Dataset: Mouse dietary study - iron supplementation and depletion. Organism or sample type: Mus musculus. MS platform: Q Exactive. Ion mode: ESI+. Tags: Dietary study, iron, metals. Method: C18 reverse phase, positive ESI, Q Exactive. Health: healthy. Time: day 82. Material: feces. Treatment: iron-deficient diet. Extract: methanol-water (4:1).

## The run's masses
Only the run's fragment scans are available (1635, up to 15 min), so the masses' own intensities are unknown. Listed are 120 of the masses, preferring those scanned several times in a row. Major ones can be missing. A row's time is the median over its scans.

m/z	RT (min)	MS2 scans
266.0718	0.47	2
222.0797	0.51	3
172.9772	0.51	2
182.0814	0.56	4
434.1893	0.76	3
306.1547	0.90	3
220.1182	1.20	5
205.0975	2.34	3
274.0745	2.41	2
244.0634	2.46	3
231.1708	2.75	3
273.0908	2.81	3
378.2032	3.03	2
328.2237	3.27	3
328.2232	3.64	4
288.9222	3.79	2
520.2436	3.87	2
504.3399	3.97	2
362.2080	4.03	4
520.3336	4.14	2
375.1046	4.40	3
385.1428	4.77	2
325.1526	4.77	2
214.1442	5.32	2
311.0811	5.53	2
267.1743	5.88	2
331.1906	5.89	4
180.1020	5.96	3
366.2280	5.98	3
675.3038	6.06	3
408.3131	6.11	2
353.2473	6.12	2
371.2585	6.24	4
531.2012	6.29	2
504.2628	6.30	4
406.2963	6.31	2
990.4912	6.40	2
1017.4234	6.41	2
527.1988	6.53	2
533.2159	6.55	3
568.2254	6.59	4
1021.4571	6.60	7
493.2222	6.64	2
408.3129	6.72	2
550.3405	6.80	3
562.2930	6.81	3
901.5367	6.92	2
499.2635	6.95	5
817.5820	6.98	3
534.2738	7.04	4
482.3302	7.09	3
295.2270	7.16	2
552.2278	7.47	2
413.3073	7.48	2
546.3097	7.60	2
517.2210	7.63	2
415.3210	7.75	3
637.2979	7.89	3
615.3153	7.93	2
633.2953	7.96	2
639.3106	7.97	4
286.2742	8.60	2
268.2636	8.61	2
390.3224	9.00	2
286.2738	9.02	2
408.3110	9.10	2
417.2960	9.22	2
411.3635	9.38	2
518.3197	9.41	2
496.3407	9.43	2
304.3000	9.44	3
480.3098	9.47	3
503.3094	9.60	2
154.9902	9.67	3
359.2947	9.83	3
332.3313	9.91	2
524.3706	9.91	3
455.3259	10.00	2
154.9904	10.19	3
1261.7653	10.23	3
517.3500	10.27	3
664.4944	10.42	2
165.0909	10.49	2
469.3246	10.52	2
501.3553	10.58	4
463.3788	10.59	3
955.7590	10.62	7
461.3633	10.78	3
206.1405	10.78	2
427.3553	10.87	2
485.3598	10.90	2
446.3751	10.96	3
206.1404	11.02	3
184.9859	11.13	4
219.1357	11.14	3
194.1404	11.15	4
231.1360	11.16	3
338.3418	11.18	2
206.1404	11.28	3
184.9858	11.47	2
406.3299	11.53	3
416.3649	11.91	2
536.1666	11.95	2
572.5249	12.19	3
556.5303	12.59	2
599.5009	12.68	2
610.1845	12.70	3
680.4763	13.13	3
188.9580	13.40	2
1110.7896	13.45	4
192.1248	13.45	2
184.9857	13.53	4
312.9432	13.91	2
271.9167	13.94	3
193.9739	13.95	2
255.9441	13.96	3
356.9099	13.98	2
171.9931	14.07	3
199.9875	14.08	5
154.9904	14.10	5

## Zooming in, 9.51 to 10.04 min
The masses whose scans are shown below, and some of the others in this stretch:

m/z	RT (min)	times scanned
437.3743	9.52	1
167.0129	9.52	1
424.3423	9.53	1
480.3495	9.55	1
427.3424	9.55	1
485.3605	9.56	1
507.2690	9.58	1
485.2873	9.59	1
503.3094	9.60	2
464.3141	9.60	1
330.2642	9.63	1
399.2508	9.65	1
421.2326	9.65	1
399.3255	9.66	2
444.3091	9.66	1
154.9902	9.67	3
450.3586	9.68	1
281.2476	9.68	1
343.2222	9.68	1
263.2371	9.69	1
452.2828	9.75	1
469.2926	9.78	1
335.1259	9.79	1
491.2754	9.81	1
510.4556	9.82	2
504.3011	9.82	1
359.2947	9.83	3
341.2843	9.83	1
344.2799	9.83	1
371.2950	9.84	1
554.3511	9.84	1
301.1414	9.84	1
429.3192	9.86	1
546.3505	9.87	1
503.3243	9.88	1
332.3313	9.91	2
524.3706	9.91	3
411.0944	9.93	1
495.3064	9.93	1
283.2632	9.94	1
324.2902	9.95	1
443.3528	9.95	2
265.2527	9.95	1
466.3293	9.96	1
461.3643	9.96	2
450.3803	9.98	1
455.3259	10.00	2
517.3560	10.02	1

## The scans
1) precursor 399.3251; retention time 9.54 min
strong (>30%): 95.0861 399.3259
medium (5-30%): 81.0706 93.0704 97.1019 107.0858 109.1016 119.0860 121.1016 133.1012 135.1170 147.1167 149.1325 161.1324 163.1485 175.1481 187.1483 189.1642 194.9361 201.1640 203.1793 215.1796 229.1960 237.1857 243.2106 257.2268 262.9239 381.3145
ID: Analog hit: ChenoDeoxyCholic acid | CC(CCC(=O)O)C1CCC2C3C(O)CC4CC(O)CCC4(C)C3CCC12C | [M+H-2H2O]+ | delta +42.0470 | +C3H6. That gives C27H43O2+. The link is tentative.
Assigned peaks:
  m/z 81.0706 C6H9+
  m/z 93.0704 C7H9+
  m/z 95.0861 C7H11+
  m/z 97.1019 C7H13+
  m/z 107.0858 C8H11+
  m/z 109.1016 C8H13+
  m/z 119.0860 C9H11+
  m/z 121.1016 C9H13+
  m/z 133.1012 C10H13+
  m/z 135.1170 C10H15+
  m/z 147.1167 C11H15+
  m/z 149.1325 C11H17+
  m/z 161.1324 C12H17+
  m/z 163.1485 C12H19+
  m/z 175.1481 C13H19+
  m/z 187.1483 C14H19+
  m/z 189.1642 C14H21+
  m/z 201.1640 C15H21+ (loss of C12H22O2)
  m/z 203.1793 C15H23+ (loss of C12H20O2)
  m/z 215.1796 C16H23+ (loss of C11H20O2)
  m/z 229.1960 C17H25+ (loss of C10H18O2)
  m/z 237.1857 C15H25O2+ (loss of C12H18)
  m/z 243.2106 C18H27+ (loss of C9H16O2)
  m/z 257.2268 C19H29+ (loss of C8H14O2)
  m/z 399.3259 C27H43O2+ precursor

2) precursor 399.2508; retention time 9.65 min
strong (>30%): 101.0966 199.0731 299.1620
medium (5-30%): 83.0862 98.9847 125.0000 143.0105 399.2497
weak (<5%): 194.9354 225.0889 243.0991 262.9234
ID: [M+H]+, C18H39O7P, C(CCC)OCCOP(=O)(OCCOCCCC)OCCOCCCC, Tri(butoxyethyl)phosphate [level 2]. Compound class: Organic acids and derivatives / Organic phosphoric acids and derivatives.
Assigned peaks:
  m/z 83.0862 C6H11+
  m/z 98.9847 H4O4P+
  m/z 101.0966 C6H13O+ (*CCOCCCC)
  m/z 125.0000 C2H6O4P+
  m/z 143.0105 C2H8O5P+
  m/z 199.0731 C6H16O5P+
  m/z 225.0889 C8H18O5P+ (loss of C10H22O2)
  m/z 243.0991 C8H20O6P+ (loss of C10H20O)
  m/z 299.1620 C12H28O6P+ (*OP(=O)(OCCOCCCC)OCCOCCCC)
  m/z 399.2497 C18H40O7P+ precursor

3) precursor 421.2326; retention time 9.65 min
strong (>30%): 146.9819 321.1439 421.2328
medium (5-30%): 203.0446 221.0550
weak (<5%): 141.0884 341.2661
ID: Elutes with scan 2, and together they fit one molecule, C18H39O7P, as [M+H]+ there and [M+Na]+ here. So this ion is probably C18H39NaO7P+.
Chance of each structure for C18H39O7P [M+Na]+:
  Tri(butoxyethyl)phosphate, CCCCOCCOP(=O)(OCCOCCCC)OCCOCCCC: 0.17
  something else: 0.83
Assigned peaks:
  m/z 141.0884 C6H14NaO2+
  m/z 146.9819 C2H5NaO4P+
  m/z 203.0446 C6H13NaO4P+
  m/z 221.0550 C6H15NaO5P+
  m/z 321.1439 C12H27NaO6P+ (loss of C6H12O)
  m/z 421.2328 C18H39NaO7P+ precursor

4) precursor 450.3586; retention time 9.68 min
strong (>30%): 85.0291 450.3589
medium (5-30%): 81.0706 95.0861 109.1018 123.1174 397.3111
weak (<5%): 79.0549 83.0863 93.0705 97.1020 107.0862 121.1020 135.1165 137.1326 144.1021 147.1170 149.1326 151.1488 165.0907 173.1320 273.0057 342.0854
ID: Ion formula C27H48NO4+; adduct and structure open. (p = 1.00). Likely class: Fatty Acyls.
Assigned peaks:
  m/z 81.0706 C6H9+
  m/z 85.0291 C4H5O2+
  m/z 93.0705 C7H9+
  m/z 95.0861 C7H11+
  m/z 109.1018 C8H13+
  m/z 123.1174 C9H15+
  m/z 144.1021 C7H14NO2+
  m/z 149.1326 C11H17+
  m/z 397.3111 C27H41O2+ (loss of 2 H2O + NH3)
  m/z 450.3589 C27H48NO4+ precursor

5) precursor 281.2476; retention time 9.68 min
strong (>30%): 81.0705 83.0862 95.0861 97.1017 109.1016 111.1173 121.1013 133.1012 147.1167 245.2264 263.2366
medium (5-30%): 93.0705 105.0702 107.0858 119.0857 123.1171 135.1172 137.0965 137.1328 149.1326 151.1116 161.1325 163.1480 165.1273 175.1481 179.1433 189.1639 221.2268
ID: Ion formula C18H33O2+; adduct and structure open. (p = 1.00). Likely class: Fatty Acyls.
Assigned peaks:
  m/z 81.0705 C6H9+
  m/z 83.0862 C6H11+ (loss of C12H22O2)
  m/z 93.0705 C7H9+ (loss of C11H24O2)
  m/z 95.0861 C7H11+ (loss of C11H22O2)
  m/z 97.1017 C7H13+ (loss of C11H20O2)
  m/z 105.0702 C8H9+
  m/z 107.0858 C8H11+ (loss of C10H22O2)
  m/z 109.1016 C8H13+ (loss of C10H20O2)
  m/z 111.1173 C8H15+ (loss of C10H18O2)
  m/z 119.0857 C9H11+
  m/z 121.1013 C9H13+ (loss of C9H20O2)
  m/z 123.1171 C9H15+ (loss of C9H18O2)
  m/z 133.1012 C10H13+
  m/z 135.1172 C10H15+ (loss of C8H18O2)
  m/z 137.0965 C9H13O+ (loss of C9H20O)
  m/z 137.1328 C10H17+ (loss of C8H16O2)
  m/z 147.1167 C11H15+
  m/z 149.1326 C11H17+ (loss of C7H16O2)
  m/z 151.1116 C10H15O+ (loss of C8H18O)
  m/z 163.1480 C12H19+ (loss of C6H14O2)
  m/z 165.1273 C11H17O+ (loss of C7H16O)
  m/z 179.1433 C12H19O+ (loss of C6H14O)
  m/z 221.2268 C16H29+ (loss of C2H4O2)
  m/z 245.2264 C18H29+ (loss of 2 H2O)
  m/z 263.2366 C18H31O+ (loss of H2O)

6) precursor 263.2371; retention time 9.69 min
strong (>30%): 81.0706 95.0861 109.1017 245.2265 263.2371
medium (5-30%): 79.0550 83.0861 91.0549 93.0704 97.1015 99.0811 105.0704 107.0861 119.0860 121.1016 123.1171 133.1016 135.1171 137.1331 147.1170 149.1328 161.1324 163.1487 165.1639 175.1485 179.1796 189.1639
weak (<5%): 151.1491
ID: Ion formula C18H31O+; adduct and structure open. (p = 1.00). Likely class: Fatty Acyls.
Assigned peaks:
  m/z 79.0550 C6H7+ (loss of C12H24O)
  m/z 81.0706 C6H9+ (loss of C12H22O)
  m/z 83.0861 C6H11+ (loss of C12H20O)
  m/z 91.0549 C7H7+ (loss of C11H24O)
  m/z 93.0704 C7H9+ (loss of C11H22O)
  m/z 95.0861 C7H11+ (loss of C11H20O)
  m/z 97.1015 C7H13+ (loss of C11H18O)
  m/z 99.0811 C6H11O+ (loss of C12H20)
  m/z 105.0704 C8H9+ (loss of C10H22O)
  m/z 107.0861 C8H11+ (loss of C10H20O)
  m/z 109.1017 C8H13+ (loss of C10H18O)
  m/z 119.0860 C9H11+ (loss of C9H20O)
  m/z 121.1016 C9H13+ (loss of C9H18O)
  m/z 123.1171 C9H15+ (loss of C9H16O)
  m/z 133.1016 C10H13+ (loss of C8H18O)
  m/z 135.1171 C10H15+ (loss of C8H16O)
  m/z 137.1331 C10H17+ (loss of C8H14O)
  m/z 147.1170 C11H15+ (loss of C7H16O)
  m/z 149.1328 C11H17+ (loss of C7H14O)
  m/z 151.1491 C11H19+ (loss of C7H12O)
  m/z 161.1324 C12H17+ (loss of C6H14O)
  m/z 163.1487 C12H19+ (loss of C6H12O)
  m/z 165.1639 C12H21+ (loss of C6H10O)
  m/z 175.1485 C13H19+ (loss of C5H12O)
  m/z 179.1796 C13H23+ (loss of C5H8O)
  m/z 189.1639 C14H21+ (loss of C4H10O)
  m/z 245.2265 C18H29+ (loss of H2O)
  m/z 263.2371 C18H31O+ precursor

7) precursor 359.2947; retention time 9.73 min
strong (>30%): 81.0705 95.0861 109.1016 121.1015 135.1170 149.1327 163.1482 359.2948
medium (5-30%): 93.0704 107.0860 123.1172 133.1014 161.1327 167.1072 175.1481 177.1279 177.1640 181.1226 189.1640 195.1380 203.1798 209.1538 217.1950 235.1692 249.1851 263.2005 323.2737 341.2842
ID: Neutral formula C24H40O3 ([M+H-H2O]+); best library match Lithocholic acid, SMILES CC(CCC(=O)O)C1CCC2C3CCC4CC(O)CCC4(C)C3CCC12C. Compound class: Lipids and lipid-like molecules / Steroids and steroid derivatives.
Assigned peaks:
  m/z 81.0705 C6H9+
  m/z 93.0704 C7H9+
  m/z 95.0861 C7H11+
  m/z 107.0860 C8H11+
  m/z 109.1016 C8H13+
  m/z 121.1015 C9H13+
  m/z 123.1172 C9H15+
  m/z 133.1014 C10H13+
  m/z 135.1170 C10H15+
  m/z 149.1327 C11H17+
  m/z 161.1327 C12H17+ (loss of C12H22O2)
  m/z 163.1482 C12H19+ (loss of C12H20O2)
  m/z 167.1072 C10H15O2+ (loss of C14H24)
  m/z 175.1481 C13H19+ (loss of C11H20O2)
  m/z 177.1279 C12H17O+ (loss of C12H22O)
  m/z 177.1640 C13H21+ (loss of C11H18O2)
  m/z 181.1226 C11H17O2+ (loss of C13H22)
  m/z 189.1640 C14H21+ (loss of C10H18O2)
  m/z 195.1380 C12H19O2+ (loss of C12H20)
  m/z 203.1798 C15H23+ (loss of C9H16O2)
  m/z 209.1538 C13H21O2+ (loss of C11H18)
  m/z 217.1950 C16H25+ (loss of C8H14O2)
  m/z 235.1692 C15H23O2+ (loss of C9H16)
  m/z 249.1851 C16H25O2+ (loss of C8H14)
  m/z 263.2005 C17H27O2+ (loss of C7H12)
  m/z 323.2737 C24H35+ (loss of 2 H2O)
  m/z 341.2842 C24H37O+ (loss of H2O)
  m/z 359.2948 C24H39O2+ precursor

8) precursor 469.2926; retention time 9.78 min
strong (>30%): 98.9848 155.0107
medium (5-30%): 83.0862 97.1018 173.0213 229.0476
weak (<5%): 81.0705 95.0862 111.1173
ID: [M+H]+ of LPG O-16:1, C22H45O8P. (p = 0.92).
Assigned peaks:
  m/z 83.0862 C6H11+
  m/z 97.1018 C7H13+
  m/z 98.9848 H4O4P+
  m/z 155.0107 C3H8O5P+
  m/z 173.0213 C3H10O6P+
  m/z 229.0476 C6H14O7P+

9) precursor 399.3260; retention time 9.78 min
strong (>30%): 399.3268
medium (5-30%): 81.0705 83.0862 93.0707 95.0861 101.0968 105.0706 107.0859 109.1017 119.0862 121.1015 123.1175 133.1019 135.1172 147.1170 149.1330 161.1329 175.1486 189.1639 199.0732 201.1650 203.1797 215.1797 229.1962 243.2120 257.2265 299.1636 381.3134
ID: Level 3: related to the [M+H-2H2O]+ ion of ChenoDeoxyCholic acid, CC(CCC(=O)O)C1CCC2C3C(O)CC4CC(O)CCC4(C)C3CCC12C, with +C3H6 (+42.0470 Da). That gives C27H43O2+. The scaffold is a hypothesis.
Assigned peaks:
  m/z 81.0705 C6H9+
  m/z 83.0862 C6H11+
  m/z 93.0707 C7H9+
  m/z 95.0861 C7H11+
  m/z 105.0706 C8H9+
  m/z 107.0859 C8H11+
  m/z 109.1017 C8H13+
  m/z 119.0862 C9H11+
  m/z 121.1015 C9H13+
  m/z 123.1175 C9H15+
  m/z 133.1019 C10H13+
  m/z 135.1172 C10H15+
  m/z 147.1170 C11H15+
  m/z 149.1330 C11H17+
  m/z 161.1329 C12H17+
  m/z 175.1486 C13H19+
  m/z 189.1639 C14H21+
  m/z 201.1650 C15H21+ (loss of C12H22O2)
  m/z 203.1797 C15H23+ (loss of C12H20O2)
  m/z 215.1797 C16H23+ (loss of C11H20O2)
  m/z 229.1962 C17H25+ (loss of C10H18O2)
  m/z 243.2120 C18H27+ (loss of C9H16O2)
  m/z 257.2265 C19H29+ (loss of C8H14O2)
  m/z 399.3268 C27H43O2+ precursor

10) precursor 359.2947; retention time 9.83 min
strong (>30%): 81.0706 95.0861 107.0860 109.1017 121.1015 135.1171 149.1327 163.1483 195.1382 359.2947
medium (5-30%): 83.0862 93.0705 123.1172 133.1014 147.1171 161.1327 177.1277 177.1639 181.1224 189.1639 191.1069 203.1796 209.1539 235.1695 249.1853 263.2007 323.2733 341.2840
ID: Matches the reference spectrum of Lithocholic acid. Formula C24H40O3, ion [M+H-H2O]+, structure CC(CCC(=O)O)C1CCC2C3CCC4CC(O)CCC4(C)C3CCC12C. A positional isomer or stereoisomer could give the same spectrum. Class: Steroids and steroid derivatives.
Assigned peaks:
  m/z 81.0706 C6H9+
  m/z 83.0862 C6H11+
  m/z 93.0705 C7H9+
  m/z 95.0861 C7H11+
  m/z 107.0860 C8H11+
  m/z 109.1017 C8H13+
  m/z 121.1015 C9H13+
  m/z 123.1172 C9H15+
  m/z 133.1014 C10H13+
  m/z 135.1171 C10H15+
  m/z 147.1171 C11H15+
  m/z 149.1327 C11H17+
  m/z 161.1327 C12H17+ (loss of C12H22O2)
  m/z 163.1483 C12H19+ (loss of C12H20O2)
  m/z 177.1277 C12H17O+ (loss of C12H22O)
  m/z 177.1639 C13H21+ (loss of C11H18O2)
  m/z 181.1224 C11H17O2+ (loss of C13H22)
  m/z 189.1639 C14H21+ (loss of C10H18O2)
  m/z 195.1382 C12H19O2+ (loss of C12H20)
  m/z 203.1796 C15H23+ (loss of C9H16O2)
  m/z 209.1539 C13H21O2+ (loss of C11H18)
  m/z 235.1695 C15H23O2+ (loss of C9H16)
  m/z 249.1853 C16H25O2+ (loss of C8H14)
  m/z 263.2007 C17H27O2+ (loss of C7H12)
  m/z 323.2733 C24H35+ (loss of 2 H2O)
  m/z 341.2840 C24H37O+ (loss of H2O)
  m/z 359.2947 C24H39O2+ precursor

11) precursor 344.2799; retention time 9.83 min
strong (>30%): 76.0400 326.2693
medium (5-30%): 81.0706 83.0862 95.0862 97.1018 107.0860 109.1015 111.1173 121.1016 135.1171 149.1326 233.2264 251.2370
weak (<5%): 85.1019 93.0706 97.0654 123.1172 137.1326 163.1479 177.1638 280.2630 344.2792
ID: Ion formula C19H38NO4+; adduct and structure open. (p = 1.00). Likely class: Carboxylic acids and derivatives.
Assigned peaks:
  m/z 76.0400 C2H6NO2+
  m/z 81.0706 C6H9+
  m/z 83.0862 C6H11+
  m/z 93.0706 C7H9+
  m/z 95.0862 C7H11+
  m/z 97.0654 C6H9O+
  m/z 97.1018 C7H13+
  m/z 107.0860 C8H11+
  m/z 109.1015 C8H13+
  m/z 111.1173 C8H15+
  m/z 121.1016 C9H13+
  m/z 135.1171 C10H15+
  m/z 149.1326 C11H17+
  m/z 233.2264 C17H29+
  m/z 251.2370 C17H31O+ (loss of C2H7NO3)
  m/z 326.2693 C19H36NO3+ (loss of H2O)
  m/z 344.2792 C19H38NO4+ precursor

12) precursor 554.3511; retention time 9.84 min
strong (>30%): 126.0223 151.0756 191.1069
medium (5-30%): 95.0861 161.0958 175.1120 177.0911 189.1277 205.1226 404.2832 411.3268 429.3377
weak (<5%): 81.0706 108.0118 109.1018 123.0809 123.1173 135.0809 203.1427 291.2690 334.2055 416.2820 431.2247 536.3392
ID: Likely formula C30H51NO6S ([M+H]+, ion C30H52NO6S+). (p = 0.96). Likely class: Prenol lipids.
Chance of each structure for C30H51NO6S [M+H]+:
  Cc1c(O)cc2c(c1C)OC(C)(CCCC(C)CCCC(C)CCCC(C)C(=O)NCCS(=O)(=O)O)CC2 (in silico): 0.20
  something else: 0.80
Assigned peaks:
  m/z 95.0861 C7H11+
  m/z 126.0223 C2H8NO3S+
  m/z 151.0756 C9H11O2+
  m/z 161.0958 C11H13O+
  m/z 175.1120 C12H15O+
  m/z 177.0911 C11H13O2+
  m/z 189.1277 C13H17O+
  m/z 191.1069 C12H15O2+
  m/z 205.1226 C13H17O2+
  m/z 404.2832 C21H42NO4S+ (loss of C9H10O2)
  m/z 411.3268 C28H43O2+
  m/z 416.2820 C25H38NO4+
  m/z 429.3377 C28H45O3+ (loss of C2H7NO3S)

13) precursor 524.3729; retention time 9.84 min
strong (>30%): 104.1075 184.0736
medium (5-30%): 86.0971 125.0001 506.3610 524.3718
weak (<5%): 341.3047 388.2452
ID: Level 3: LPC 18:0 | C26H54NO7P | [M+H]+. The spectrum gives chain length, not branching or attachment site.
Assigned peaks:
  m/z 86.0971 C5H12N+
  m/z 104.1075 C5H14NO+
  m/z 125.0001 C2H6O4P+
  m/z 184.0736 C5H15NO4P+
  m/z 506.3610 C26H53NO6P+ (loss of H2O)
  m/z 524.3718 C26H55NO7P+ precursor

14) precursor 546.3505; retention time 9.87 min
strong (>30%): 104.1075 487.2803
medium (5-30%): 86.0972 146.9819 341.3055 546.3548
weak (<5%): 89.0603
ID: Appears at about the same time as scan 13, and together they fit one molecule, C26H54NO7P, as [M+H]+ there and [M+Na]+ here. C26H54NO7P, seen as [M+Na]+: LPC 18:0. Branching and the place of the chain on the backbone are not determined. Class: lysophosphatidylcholine.
Assigned peaks:
  m/z 86.0972 C5H12N+
  m/z 104.1075 C5H14NO+
  m/z 146.9819 C2H5NaO4P+
  m/z 341.3055 C21H41O3+
  m/z 487.2803 C23H45NaO7P+ (loss of C3H9N)
  m/z 546.3548 C26H54NNaO7P+ precursor

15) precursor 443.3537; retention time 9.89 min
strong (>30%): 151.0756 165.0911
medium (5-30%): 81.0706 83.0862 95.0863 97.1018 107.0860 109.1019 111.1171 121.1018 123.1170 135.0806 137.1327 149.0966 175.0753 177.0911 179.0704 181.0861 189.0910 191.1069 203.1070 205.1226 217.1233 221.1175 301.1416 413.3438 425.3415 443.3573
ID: Ion formula C29H47O3+; adduct and structure open. (p = 0.99). Likely class: Prenol lipids.
Assigned peaks:
  m/z 81.0706 C6H9+
  m/z 83.0862 C6H11+
  m/z 95.0863 C7H11+
  m/z 97.1018 C7H13+
  m/z 107.0860 C8H11+
  m/z 109.1019 C8H13+
  m/z 111.1171 C8H15+
  m/z 121.1018 C9H13+
  m/z 123.1170 C9H15+
  m/z 135.0806 C9H11O+
  m/z 137.1327 C10H17+
  m/z 149.0966 C10H13O+
  m/z 151.0756 C9H11O2+
  m/z 165.0911 C10H13O2+
  m/z 175.0753 C11H11O2+
  m/z 177.0911 C11H13O2+
  m/z 179.0704 C10H11O3+
  m/z 181.0861 C10H13O3+
  m/z 189.0910 C12H13O2+
  m/z 191.1069 C12H15O2+
  m/z 203.1070 C13H15O2+
  m/z 205.1226 C13H17O2+
  m/z 217.1233 C14H17O2+
  m/z 221.1175 C13H17O3+
  m/z 413.3438 C28H45O2+ (loss of CH2O)
  m/z 425.3415 C29H45O2+ (loss of H2O)
  m/z 443.3573 C29H47O3+ precursor

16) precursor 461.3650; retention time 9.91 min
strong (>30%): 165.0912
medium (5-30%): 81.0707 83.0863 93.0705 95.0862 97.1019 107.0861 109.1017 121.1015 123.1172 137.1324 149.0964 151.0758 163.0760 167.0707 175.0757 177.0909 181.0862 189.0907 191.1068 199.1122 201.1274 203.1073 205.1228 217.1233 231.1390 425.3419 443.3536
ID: Ion formula C29H49O4+; adduct and structure open. (p = 0.99). Likely class: Prenol lipids.
Assigned peaks:
  m/z 81.0707 C6H9+
  m/z 83.0863 C6H11+
  m/z 93.0705 C7H9+
  m/z 95.0862 C7H11+
  m/z 97.1019 C7H13+
  m/z 107.0861 C8H11+
  m/z 109.1017 C8H13+
  m/z 121.1015 C9H13+
  m/z 123.1172 C9H15+
  m/z 137.1324 C10H17+
  m/z 149.0964 C10H13O+
  m/z 151.0758 C9H11O2+
  m/z 163.0760 C10H11O2+
  m/z 165.0912 C10H13O2+
  m/z 167.0707 C9H11O3+
  m/z 175.0757 C11H11O2+
  m/z 177.0909 C11H13O2+
  m/z 181.0862 C10H13O3+
  m/z 189.0907 C12H13O2+
  m/z 191.1068 C12H15O2+
  m/z 199.1122 C14H15O+
  m/z 201.1274 C14H17O+
  m/z 203.1073 C13H15O2+
  m/z 205.1228 C13H17O2+
  m/z 217.1233 C14H17O2+
  m/z 231.1390 C15H19O2+
  m/z 425.3419 C29H45O2+ (loss of 2 H2O)
  m/z 443.3536 C29H47O3+ (loss of H2O)

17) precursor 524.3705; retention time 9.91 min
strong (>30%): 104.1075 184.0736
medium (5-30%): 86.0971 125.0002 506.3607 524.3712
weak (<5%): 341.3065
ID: Fragments are those of a lysophosphatidylcholine. Mass fits LPC 18:0, C26H54NO7P, as [M+H]+. Branching and the place of the chain on the backbone are not determined.
Assigned peaks:
  m/z 86.0971 C5H12N+
  m/z 104.1075 C5H14NO+
  m/z 125.0002 C2H6O4P+
  m/z 184.0736 C5H15NO4P+
  m/z 506.3607 C26H53NO6P+ (loss of H2O)
  m/z 524.3712 C26H55NO7P+ precursor

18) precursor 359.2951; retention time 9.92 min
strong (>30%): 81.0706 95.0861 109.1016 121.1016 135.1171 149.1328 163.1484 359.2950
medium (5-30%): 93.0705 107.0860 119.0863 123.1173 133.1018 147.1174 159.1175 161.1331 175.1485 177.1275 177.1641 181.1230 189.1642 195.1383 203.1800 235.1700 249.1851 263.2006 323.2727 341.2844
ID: C24H40O3, seen as [M+H-H2O]+. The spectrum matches Lithocholic acid, CC(CCC(=O)O)C1CCC2C3CCC4CC(O)CCC4(C)C3CCC12C (MSI level 2). A positional isomer or stereoisomer could give the same spectrum. (Lipids and lipid-like molecules > Steroids and steroid derivatives).
Assigned peaks:
  m/z 81.0706 C6H9+
  m/z 93.0705 C7H9+
  m/z 95.0861 C7H11+
  m/z 107.0860 C8H11+
  m/z 109.1016 C8H13+
  m/z 119.0863 C9H11+
  m/z 121.1016 C9H13+
  m/z 123.1173 C9H15+
  m/z 133.1018 C10H13+
  m/z 135.1171 C10H15+
  m/z 147.1174 C11H15+
  m/z 149.1328 C11H17+
  m/z 159.1175 C12H15+
  m/z 161.1331 C12H17+ (loss of C12H22O2)
  m/z 163.1484 C12H19+ (loss of C12H20O2)
  m/z 175.1485 C13H19+ (loss of C11H20O2)
  m/z 177.1275 C12H17O+ (loss of C12H22O)
  m/z 177.1641 C13H21+ (loss of C11H18O2)
  m/z 181.1230 C11H17O2+ (loss of C13H22)
  m/z 189.1642 C14H21+ (loss of C10H18O2)
  m/z 195.1383 C12H19O2+ (loss of C12H20)
  m/z 203.1800 C15H23+ (loss of C9H16O2)
  m/z 235.1700 C15H23O2+ (loss of C9H16)
  m/z 249.1851 C16H25O2+ (loss of C8H14)
  m/z 263.2006 C17H27O2+ (loss of C7H12)
  m/z 341.2844 C24H37O+ (loss of H2O)
  m/z 359.2950 C24H39O2+ precursor

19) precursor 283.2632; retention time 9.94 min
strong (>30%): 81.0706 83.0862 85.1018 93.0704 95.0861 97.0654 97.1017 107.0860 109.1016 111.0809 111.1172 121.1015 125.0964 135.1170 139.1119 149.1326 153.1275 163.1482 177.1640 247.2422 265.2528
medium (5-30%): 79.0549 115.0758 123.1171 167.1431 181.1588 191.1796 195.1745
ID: Ion formula C18H35O2+; adduct and structure open. (p = 1.00).
Assigned peaks:
  m/z 79.0549 C6H7+
  m/z 81.0706 C6H9+
  m/z 83.0862 C6H11+
  m/z 85.1018 C6H13+ (loss of C12H22O2)
  m/z 93.0704 C7H9+
  m/z 95.0861 C7H11+ (loss of C11H24O2)
  m/z 97.0654 C6H9O+ (loss of C12H26O)
  m/z 97.1017 C7H13+ (loss of C11H22O2)
  m/z 107.0860 C8H11+
  m/z 109.1016 C8H13+ (loss of C10H22O2)
  m/z 111.0809 C7H11O+ (loss of C11H24O)
  m/z 111.1172 C8H15+ (loss of C10H20O2)
  m/z 115.0758 C6H11O2+ (loss of C12H24)
  m/z 121.1015 C9H13+
  m/z 123.1171 C9H15+ (loss of C9H20O2)
  m/z 125.0964 C8H13O+ (loss of C10H22O)
  m/z 135.1170 C10H15+
  m/z 139.1119 C9H15O+ (loss of C9H20O)
  m/z 149.1326 C11H17+
  m/z 153.1275 C10H17O+ (loss of C8H18O)
  m/z 167.1431 C11H19O+ (loss of C7H16O)
  m/z 181.1588 C12H21O+ (loss of C6H14O)
  m/z 195.1745 C13H23O+ (loss of C5H12O)
  m/z 247.2422 C18H31+ (loss of 2 H2O)
  m/z 265.2528 C18H33O+ (loss of H2O)

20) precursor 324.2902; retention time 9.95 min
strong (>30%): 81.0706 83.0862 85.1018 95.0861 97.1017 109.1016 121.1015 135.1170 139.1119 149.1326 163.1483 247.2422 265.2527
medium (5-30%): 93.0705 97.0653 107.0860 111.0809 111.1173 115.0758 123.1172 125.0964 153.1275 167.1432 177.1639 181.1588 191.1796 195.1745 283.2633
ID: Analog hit: FA 18:1 amide | [M+H]+ | delta +42.0106 | +C2H2O. That gives C20H37NO2 ([M+H]+). The scaffold is a hypothesis.
Assigned peaks:
  m/z 81.0706 C6H9+
  m/z 83.0862 C6H11+
  m/z 85.1018 C6H13+
  m/z 93.0705 C7H9+
  m/z 95.0861 C7H11+
  m/z 97.0653 C6H9O+
  m/z 97.1017 C7H13+
  m/z 107.0860 C8H11+
  m/z 109.1016 C8H13+
  m/z 111.0809 C7H11O+
  m/z 111.1173 C8H15+
  m/z 121.1015 C9H13+
  m/z 123.1172 C9H15+
  m/z 125.0964 C8H13O+ (loss of C12H25NO)
  m/z 135.1170 C10H15+ (loss of C10H23NO2)
  m/z 139.1119 C9H15O+ (loss of C11H23NO)
  m/z 149.1326 C11H17+ (loss of C9H21NO2)
  m/z 153.1275 C10H17O+ (loss of C10H21NO)
  m/z 163.1483 C12H19+ (loss of C8H19NO2)
  m/z 167.1432 C11H19O+ (loss of C9H19NO)
  m/z 177.1639 C13H21+ (loss of C7H17NO2)
  m/z 191.1796 C14H23+ (loss of C6H15NO2)
  m/z 195.1745 C13H23O+ (loss of C7H15NO)
  m/z 247.2422 C18H31+ (loss of C2H7NO2)
  m/z 265.2527 C18H33O+ (loss of C2H5NO)

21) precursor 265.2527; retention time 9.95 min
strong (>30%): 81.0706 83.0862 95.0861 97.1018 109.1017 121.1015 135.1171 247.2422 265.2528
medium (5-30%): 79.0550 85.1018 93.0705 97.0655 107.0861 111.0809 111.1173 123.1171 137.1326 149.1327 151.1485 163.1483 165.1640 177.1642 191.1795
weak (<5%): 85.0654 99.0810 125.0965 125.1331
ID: Ion formula C18H33O+; adduct and structure open. (p = 1.00). Likely class: Fatty Acyls.
Assigned peaks:
  m/z 79.0550 C6H7+ (loss of C12H26O)
  m/z 81.0706 C6H9+ (loss of C12H24O)
  m/z 83.0862 C6H11+ (loss of C12H22O)
  m/z 85.0654 C5H9O+ (loss of C13H24)
  m/z 85.1018 C6H13+ (loss of C12H20O)
  m/z 93.0705 C7H9+ (loss of C11H24O)
  m/z 95.0861 C7H11+ (loss of C11H22O)
  m/z 97.0655 C6H9O+ (loss of C12H24)
  m/z 97.1018 C7H13+ (loss of C11H20O)
  m/z 99.0810 C6H11O+ (loss of C12H22)
  m/z 107.0861 C8H11+ (loss of C10H22O)
  m/z 109.1017 C8H13+ (loss of C10H20O)
  m/z 111.0809 C7H11O+ (loss of C11H22)
  m/z 111.1173 C8H15+ (loss of C10H18O)
  m/z 121.1015 C9H13+ (loss of C9H20O)
  m/z 123.1171 C9H15+ (loss of C9H18O)
  m/z 125.0965 C8H13O+ (loss of C10H20)
  m/z 125.1331 C9H17+ (loss of C9H16O)
  m/z 135.1171 C10H15+ (loss of C8H18O)
  m/z 137.1326 C10H17+ (loss of C8H16O)
  m/z 149.1327 C11H17+ (loss of C7H16O)
  m/z 151.1485 C11H19+ (loss of C7H14O)
  m/z 163.1483 C12H19+ (loss of C6H14O)
  m/z 165.1640 C12H21+ (loss of C6H12O)
  m/z 177.1642 C13H21+ (loss of C5H12O)
  m/z 191.1795 C14H23+ (loss of C4H10O)
  m/z 247.2422 C18H31+ (loss of H2O)
  m/z 265.2528 C18H33O+ precursor

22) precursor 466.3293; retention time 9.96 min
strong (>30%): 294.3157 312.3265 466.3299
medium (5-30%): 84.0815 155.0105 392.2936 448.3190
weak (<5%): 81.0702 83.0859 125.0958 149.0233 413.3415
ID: Likely formula C23H48NO6P ([M+H]+, ion C23H49NO6P+). (p = 0.97). Likely class: Glycerophospholipids.
Assigned peaks:
  m/z 84.0815 C5H10N+
  m/z 155.0105 C3H8O5P+
  m/z 294.3157 C20H40N+ (loss of C3H9O6P)
  m/z 312.3265 C20H42NO+ (loss of C3H7O5P)
  m/z 392.2936 C20H43NO4P+ (loss of C3H6O2)
  m/z 448.3190 C23H47NO5P+ (loss of H2O)
  m/z 466.3299 C23H49NO6P+ precursor

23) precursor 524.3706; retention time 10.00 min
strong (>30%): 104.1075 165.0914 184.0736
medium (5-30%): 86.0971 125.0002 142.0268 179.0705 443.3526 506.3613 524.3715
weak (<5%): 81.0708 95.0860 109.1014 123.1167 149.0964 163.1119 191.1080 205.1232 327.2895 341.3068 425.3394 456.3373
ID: Fragments are those of a lysophosphatidylcholine. Mass fits LPC 18:0, C26H54NO7P, as [M+H]+.
Assigned peaks:
  m/z 86.0971 C5H12N+
  m/z 104.1075 C5H14NO+
  m/z 125.0002 C2H6O4P+
  m/z 142.0268 C2H9NO4P+
  m/z 165.0914 C10H13O2+
  m/z 179.0705 C10H11O3+
  m/z 184.0736 C5H15NO4P+
  m/z 506.3613 C26H53NO6P+ (loss of H2O)
  m/z 524.3715 C26H55NO7P+ precursor

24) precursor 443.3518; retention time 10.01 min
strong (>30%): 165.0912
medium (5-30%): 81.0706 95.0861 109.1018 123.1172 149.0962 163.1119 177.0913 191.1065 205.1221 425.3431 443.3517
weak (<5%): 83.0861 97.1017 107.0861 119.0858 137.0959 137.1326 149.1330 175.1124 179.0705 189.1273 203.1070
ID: Ion formula C29H47O3+; adduct and structure open. (p = 1.00). Likely class: Prenol lipids.
Assigned peaks:
  m/z 81.0706 C6H9+
  m/z 95.0861 C7H11+
  m/z 109.1018 C8H13+
  m/z 123.1172 C9H15+
  m/z 149.0962 C10H13O+
  m/z 163.1119 C11H15O+
  m/z 165.0912 C10H13O2+
  m/z 177.0913 C11H13O2+
  m/z 191.1065 C12H15O2+
  m/z 205.1221 C13H17O2+
  m/z 425.3431 C29H45O2+ (loss of H2O)
  m/z 443.3517 C29H47O3+ precursor

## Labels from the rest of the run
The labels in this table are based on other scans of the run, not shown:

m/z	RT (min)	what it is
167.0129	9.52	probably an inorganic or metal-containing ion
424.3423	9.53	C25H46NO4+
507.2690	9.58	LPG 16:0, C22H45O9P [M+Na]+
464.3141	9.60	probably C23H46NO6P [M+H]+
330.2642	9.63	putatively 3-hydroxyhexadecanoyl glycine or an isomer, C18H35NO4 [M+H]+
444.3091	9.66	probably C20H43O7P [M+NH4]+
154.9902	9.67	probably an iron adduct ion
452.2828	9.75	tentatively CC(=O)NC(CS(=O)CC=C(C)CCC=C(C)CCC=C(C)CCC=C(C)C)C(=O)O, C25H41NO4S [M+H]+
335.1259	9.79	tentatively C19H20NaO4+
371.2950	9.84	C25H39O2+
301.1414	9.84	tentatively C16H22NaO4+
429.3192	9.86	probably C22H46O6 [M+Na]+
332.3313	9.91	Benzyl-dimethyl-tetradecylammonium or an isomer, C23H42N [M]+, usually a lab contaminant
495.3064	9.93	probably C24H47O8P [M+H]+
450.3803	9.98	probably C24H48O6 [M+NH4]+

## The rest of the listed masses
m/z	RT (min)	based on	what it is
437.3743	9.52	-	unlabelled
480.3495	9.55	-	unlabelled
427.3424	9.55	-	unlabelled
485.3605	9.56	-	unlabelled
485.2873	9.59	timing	probably [M+H]+ of the molecule that gives 507.2690 (LPG 16:0)
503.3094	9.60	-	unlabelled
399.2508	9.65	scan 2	putatively Tri(butoxyethyl)phosphate, C18H39O7P [M+H]+, usually a lab contaminant
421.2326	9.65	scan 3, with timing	probably [M+Na]+ of the molecule that gives 399.2508 (putatively Tri(butoxyethyl)phosphate), usually a lab contaminant
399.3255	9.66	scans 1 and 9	C27H43O2+
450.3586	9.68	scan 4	C27H48NO4+
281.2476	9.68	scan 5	C18H33O2+
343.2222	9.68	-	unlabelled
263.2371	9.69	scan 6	C18H31O+
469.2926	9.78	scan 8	LPG O-16:1, C22H45O8P [M+H]+
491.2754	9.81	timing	probably [M+Na]+ of the molecule that gives 469.2926 (LPG O-16:1)
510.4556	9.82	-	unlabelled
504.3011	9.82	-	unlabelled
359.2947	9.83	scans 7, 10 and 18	putatively Lithocholic acid, C24H40O3 [M+H-H2O]+
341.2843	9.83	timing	probably [M+H-2H2O]+ of the molecule that gives 359.2947 (putatively Lithocholic acid)
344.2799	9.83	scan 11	C19H38NO4+
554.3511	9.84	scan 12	probably C30H51NO6S [M+H]+
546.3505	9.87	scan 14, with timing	probably [M+Na]+ of the molecule that gives 524.3706 (LPC 18:0)
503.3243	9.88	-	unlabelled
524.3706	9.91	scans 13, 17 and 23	LPC 18:0, C26H54NO7P [M+H]+
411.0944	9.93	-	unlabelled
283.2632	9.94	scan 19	C18H35O2+
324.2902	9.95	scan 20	probably C20H37NO2 [M+H]+
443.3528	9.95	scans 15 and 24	C29H47O3+
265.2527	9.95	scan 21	C18H33O+
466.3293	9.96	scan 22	probably C23H48NO6P [M+H]+
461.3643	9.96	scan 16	C29H49O4+
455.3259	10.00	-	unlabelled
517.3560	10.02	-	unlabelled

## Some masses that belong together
- At 9.58 min, 2 masses probably come from one molecule, LPG 16:0 (C22H45O9P): 507.2690 [M+Na]+ and 485.2873 [M+H]+.
- At 9.65 min, 2 masses probably come from one molecule, putatively Tri(butoxyethyl)phosphate (C18H39O7P), usually a lab contaminant: 399.2508 [M+H]+ and 421.2326 [M+Na]+.
- At 9.78 min, 2 masses probably come from one molecule, LPG O-16:1 (C22H45O8P): 469.2926 [M+H]+ and 491.2754 [M+Na]+.
- At 9.83 min, 2 masses probably come from one molecule, putatively Lithocholic acid (C24H40O3): 359.2947 [M+H-H2O]+ and 341.2843 [M+H-2H2O]+.
- At 9.91 min, 2 masses probably come from one molecule, LPC 18:0 (C26H54NO7P): 524.3706 [M+H]+ and 546.3505 [M+Na]+.